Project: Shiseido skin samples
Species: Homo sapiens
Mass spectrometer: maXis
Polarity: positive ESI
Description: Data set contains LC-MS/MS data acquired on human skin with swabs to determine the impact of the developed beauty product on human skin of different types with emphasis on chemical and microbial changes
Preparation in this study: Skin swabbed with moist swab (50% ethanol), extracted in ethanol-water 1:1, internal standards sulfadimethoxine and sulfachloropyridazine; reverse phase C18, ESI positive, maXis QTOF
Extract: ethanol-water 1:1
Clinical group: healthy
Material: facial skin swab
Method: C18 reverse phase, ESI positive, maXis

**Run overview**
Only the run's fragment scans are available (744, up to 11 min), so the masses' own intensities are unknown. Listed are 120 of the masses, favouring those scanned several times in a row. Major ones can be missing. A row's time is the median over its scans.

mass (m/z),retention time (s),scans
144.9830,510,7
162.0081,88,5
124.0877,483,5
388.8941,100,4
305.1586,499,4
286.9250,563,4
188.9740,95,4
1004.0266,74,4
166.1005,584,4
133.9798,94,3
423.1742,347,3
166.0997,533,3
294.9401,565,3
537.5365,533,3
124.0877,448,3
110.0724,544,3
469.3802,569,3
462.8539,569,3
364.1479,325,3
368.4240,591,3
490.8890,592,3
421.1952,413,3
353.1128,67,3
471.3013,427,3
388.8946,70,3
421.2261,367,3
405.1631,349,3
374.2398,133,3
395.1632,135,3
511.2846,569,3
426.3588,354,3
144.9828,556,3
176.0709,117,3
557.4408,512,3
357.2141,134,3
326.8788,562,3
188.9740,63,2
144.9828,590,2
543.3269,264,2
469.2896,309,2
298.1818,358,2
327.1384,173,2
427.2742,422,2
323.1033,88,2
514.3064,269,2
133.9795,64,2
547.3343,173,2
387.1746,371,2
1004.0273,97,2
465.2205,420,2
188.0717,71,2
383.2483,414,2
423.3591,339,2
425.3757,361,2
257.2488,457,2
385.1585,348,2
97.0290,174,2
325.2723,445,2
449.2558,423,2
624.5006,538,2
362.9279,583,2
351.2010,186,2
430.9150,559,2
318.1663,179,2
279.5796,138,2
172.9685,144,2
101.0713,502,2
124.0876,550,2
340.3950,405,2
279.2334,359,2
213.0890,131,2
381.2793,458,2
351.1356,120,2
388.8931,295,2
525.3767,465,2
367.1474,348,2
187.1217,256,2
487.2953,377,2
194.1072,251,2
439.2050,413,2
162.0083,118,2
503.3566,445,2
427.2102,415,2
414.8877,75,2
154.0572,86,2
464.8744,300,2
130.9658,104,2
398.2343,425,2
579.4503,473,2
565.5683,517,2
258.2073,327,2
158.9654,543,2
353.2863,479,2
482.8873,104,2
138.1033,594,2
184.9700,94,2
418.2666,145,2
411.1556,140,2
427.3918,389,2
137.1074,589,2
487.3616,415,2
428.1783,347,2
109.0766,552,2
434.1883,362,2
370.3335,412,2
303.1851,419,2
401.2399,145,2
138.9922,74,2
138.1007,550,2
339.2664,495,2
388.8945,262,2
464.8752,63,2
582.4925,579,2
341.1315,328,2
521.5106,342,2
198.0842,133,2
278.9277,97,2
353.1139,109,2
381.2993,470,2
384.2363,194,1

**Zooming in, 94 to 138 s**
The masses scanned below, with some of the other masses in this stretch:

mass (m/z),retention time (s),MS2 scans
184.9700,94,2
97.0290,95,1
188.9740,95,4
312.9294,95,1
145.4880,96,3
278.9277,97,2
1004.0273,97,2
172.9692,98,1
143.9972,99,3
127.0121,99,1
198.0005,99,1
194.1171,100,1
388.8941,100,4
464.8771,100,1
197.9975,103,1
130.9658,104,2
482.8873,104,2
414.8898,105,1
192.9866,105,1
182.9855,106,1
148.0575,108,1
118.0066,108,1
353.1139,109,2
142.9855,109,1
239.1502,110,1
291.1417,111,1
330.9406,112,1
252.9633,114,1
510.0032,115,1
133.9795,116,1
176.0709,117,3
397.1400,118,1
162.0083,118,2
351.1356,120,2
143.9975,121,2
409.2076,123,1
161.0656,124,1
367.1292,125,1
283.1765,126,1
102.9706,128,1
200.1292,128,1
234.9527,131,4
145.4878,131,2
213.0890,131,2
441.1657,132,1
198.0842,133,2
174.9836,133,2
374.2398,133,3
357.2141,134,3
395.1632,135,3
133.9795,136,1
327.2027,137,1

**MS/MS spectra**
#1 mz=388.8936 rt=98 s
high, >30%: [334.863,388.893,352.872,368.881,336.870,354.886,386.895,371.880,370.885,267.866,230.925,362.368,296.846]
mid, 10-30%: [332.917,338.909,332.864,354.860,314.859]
Neutral losses: H2O to 370.885, 2 H2O to 352.872, 3 H2O to 334.863.

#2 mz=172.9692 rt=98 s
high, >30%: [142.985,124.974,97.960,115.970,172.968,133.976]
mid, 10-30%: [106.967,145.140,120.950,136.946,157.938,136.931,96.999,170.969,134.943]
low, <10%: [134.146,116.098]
Reads as inorganic or metal-containing ion. A better scan would help confirm this. Estimated probability 0.76.

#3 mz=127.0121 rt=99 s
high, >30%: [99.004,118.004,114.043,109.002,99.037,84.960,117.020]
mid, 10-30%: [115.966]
Reads as inorganic or metal-containing ion. A better scan would help confirm this. Estimated probability 0.59.

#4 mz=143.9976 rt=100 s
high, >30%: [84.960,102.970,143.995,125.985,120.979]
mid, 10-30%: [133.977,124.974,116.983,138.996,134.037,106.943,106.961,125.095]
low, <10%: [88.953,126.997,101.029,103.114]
Reads as inorganic or metal-containing ion. Estimated probability 0.80.

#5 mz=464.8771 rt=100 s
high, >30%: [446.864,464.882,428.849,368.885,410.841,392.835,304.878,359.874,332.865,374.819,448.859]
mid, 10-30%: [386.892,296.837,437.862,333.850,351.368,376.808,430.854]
Neutral losses: H2O to 446.864.

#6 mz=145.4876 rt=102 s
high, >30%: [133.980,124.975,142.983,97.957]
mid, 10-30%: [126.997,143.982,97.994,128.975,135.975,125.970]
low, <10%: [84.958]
Reads as inorganic or metal-containing ion. Estimated probability 0.80.

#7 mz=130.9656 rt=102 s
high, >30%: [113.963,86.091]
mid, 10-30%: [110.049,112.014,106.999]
Reads as inorganic or metal-containing ion. A better scan would help confirm this. Estimated probability 0.75.

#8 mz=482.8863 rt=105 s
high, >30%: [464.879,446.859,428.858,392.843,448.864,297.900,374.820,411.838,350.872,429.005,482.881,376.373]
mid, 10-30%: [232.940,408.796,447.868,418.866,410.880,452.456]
Neutral losses: H2O to 464.879, 3 H2O to 428.858.

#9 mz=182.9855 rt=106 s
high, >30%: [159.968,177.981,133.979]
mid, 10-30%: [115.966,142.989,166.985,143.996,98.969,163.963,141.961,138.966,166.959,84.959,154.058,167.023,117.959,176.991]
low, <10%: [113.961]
Reads as inorganic or metal-containing ion. A better scan would help confirm this. Estimated probability 0.76.

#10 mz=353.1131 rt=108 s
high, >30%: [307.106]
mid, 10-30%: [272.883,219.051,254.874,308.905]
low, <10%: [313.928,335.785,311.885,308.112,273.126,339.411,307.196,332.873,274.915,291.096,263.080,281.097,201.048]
Neutral losses: CH2O2 to 307.106. Fragment formulas: 307.106 C18H15N2O3+, 263.080 C16H11N2O2+. Best ion formula, uncertain: C19H17N2O5+. Estimated probability 0.58.

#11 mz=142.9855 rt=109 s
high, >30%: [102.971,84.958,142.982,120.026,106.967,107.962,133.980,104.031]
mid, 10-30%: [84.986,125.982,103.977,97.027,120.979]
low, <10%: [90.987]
Reads as inorganic or metal-containing ion. Estimated probability 0.80.

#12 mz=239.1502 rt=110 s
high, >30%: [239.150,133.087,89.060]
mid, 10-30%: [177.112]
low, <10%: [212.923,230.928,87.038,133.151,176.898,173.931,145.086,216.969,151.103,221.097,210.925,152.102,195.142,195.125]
[M+H]+ of C10H22O6, probably pentaethylene glycol, OCCOCCOCCOCCOCCO. Estimated probability 0.82. Class: Organooxygen compounds. A better scan would help confirm this.
Possible structures for C10H22O6 [M+H]+ (probability): pentaethylene glycol, OCCOCCOCCOCCOCCO (0.82) | something else (0.18)

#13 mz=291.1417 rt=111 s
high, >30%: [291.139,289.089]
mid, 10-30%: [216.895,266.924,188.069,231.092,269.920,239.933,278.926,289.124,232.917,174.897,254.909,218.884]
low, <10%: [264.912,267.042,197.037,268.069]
Best ion formula, uncertain: C11H24NaO7+. Another ion of the same compound would help confirm this. Some main peaks are unassigned, so the spectrum may be mixed.

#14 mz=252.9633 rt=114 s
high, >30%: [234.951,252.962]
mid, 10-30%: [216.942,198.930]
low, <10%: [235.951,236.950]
Reads as inorganic or metal-containing ion. Estimated probability 0.80.

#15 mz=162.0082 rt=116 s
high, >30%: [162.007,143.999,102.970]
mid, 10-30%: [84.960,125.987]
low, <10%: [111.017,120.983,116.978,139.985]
Reads as inorganic or metal-containing ion. Estimated probability 0.80.

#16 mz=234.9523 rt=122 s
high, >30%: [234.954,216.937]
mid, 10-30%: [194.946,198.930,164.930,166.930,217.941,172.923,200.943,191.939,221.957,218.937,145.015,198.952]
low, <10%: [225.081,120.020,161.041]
Reads as inorganic or metal-containing ion. A better scan would help confirm this. Estimated probability 0.78.

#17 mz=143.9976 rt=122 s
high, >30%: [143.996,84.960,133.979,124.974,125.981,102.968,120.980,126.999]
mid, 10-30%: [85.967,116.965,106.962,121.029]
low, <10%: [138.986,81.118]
Reads as inorganic or metal-containing ion. Estimated probability 0.80.

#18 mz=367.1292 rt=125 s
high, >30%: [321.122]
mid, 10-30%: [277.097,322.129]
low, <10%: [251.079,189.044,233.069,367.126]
Neutral losses: CH2O2 to 321.122. Tentative formulas, best first: C20H19N2O5+, score 0.87. The first would be C20H18N2O5 as [M+H]+. Under C20H19N2O5+: assigned product ions: 321.122 C19H17N2O3+, 277.097 C17H13N2O2+.

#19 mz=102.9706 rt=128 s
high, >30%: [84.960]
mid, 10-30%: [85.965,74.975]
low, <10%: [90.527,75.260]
Reads as inorganic or metal-containing ion. A better scan would help confirm this. Estimated probability 0.78.

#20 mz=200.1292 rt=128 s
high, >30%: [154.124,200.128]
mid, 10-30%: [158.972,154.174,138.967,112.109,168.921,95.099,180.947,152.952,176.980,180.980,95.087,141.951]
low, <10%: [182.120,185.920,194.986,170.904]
Neutral losses: CH2O2 to 154.124. Ion C10H18NO3+, likely [M+H]+ of C10H17NO3; structure open.

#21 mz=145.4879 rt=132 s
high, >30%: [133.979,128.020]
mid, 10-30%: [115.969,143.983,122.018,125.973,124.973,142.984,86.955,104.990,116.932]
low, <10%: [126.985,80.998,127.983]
Reads as inorganic or metal-containing ion. Estimated probability 0.80.

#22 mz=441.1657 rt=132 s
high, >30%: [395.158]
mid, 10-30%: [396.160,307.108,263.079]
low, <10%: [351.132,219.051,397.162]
Neutral losses: CH2O2 to 395.158. Tentative formulas, best first: C23H25N2O7+, score 0.58. The first would be C23H24N2O7 as [M+H]+. Under C23H25N2O7+: peaks explained: 395.158 C22H23N2O5+, 351.132 C20H19N2O4+, 307.108 C18H15N2O3+, 219.051 C8H11O7+.

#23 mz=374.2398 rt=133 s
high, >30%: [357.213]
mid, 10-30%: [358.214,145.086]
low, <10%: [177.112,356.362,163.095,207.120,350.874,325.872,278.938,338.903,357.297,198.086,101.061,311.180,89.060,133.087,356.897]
Neutral losses: NH3 to 357.213. Best ion formula, uncertain: C15H36NO9+. Another ion of the same compound would help confirm this. Estimated probability 0.68.

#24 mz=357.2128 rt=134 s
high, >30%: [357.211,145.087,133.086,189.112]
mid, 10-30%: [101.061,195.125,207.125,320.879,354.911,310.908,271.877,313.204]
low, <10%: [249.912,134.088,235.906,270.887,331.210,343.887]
Best ion formula, uncertain: C15H33O9+. A better scan would help confirm this.

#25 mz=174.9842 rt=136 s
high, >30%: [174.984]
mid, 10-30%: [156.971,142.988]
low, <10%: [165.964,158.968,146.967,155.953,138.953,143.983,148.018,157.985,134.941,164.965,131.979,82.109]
Reads as inorganic or metal-containing ion. A better scan would help confirm this. Estimated probability 0.75.

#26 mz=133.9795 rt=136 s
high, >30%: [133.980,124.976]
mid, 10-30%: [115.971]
Reads as inorganic or metal-containing ion. A better scan would help confirm this. Estimated probability 0.78.

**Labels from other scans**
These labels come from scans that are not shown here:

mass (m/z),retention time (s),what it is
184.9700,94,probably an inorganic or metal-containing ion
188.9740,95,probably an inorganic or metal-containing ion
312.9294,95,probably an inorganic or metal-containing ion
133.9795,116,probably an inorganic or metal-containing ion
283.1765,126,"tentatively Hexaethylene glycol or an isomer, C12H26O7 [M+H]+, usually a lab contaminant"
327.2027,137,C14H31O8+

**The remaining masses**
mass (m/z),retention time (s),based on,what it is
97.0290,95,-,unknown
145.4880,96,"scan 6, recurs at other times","probably an inorganic or metal-containing ion (perhaps background, or a peak's tail)"
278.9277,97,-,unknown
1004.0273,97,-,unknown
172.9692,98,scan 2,probably an inorganic or metal-containing ion
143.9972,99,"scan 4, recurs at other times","probably an inorganic or metal-containing ion (perhaps background, or a peak's tail)"
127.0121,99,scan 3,probably an inorganic or metal-containing ion
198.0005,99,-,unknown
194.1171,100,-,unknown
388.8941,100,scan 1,unknown
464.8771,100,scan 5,unknown
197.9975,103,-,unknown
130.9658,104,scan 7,probably an inorganic or metal-containing ion
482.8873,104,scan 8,unknown
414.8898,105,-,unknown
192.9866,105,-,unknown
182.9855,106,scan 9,probably an inorganic or metal-containing ion
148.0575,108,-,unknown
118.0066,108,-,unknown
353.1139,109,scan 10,tentatively C19H17N2O5+
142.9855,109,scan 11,probably an inorganic or metal-containing ion
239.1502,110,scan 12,"likely pentaethylene glycol, C10H22O6 [M+H]+, usually a lab contaminant"
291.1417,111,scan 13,tentatively C11H24NaO7+ (the spectrum may be mixed)
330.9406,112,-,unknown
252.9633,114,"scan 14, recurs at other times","probably an inorganic or metal-containing ion (perhaps background, or a peak's tail)"
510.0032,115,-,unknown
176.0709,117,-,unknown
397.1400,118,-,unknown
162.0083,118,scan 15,probably an inorganic or metal-containing ion
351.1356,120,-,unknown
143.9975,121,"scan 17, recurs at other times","probably an inorganic or metal-containing ion (perhaps background, or a peak's tail)"
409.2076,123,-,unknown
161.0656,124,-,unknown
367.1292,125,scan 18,unknown
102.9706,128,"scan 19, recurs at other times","probably an inorganic or metal-containing ion (perhaps background, or a peak's tail)"
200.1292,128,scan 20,probably C10H17NO3 [M+H]+
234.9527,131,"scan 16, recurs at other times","probably an inorganic or metal-containing ion (perhaps background, or a peak's tail)"
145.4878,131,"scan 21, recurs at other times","probably an inorganic or metal-containing ion (perhaps background, or a peak's tail)"
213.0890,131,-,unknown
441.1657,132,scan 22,unknown
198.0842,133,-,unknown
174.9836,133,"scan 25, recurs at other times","probably an inorganic or metal-containing ion (perhaps background, or a peak's tail)"
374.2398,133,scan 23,tentatively C15H36NO9+
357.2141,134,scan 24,tentatively C15H33O9+
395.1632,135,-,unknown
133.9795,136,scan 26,probably an inorganic or metal-containing ion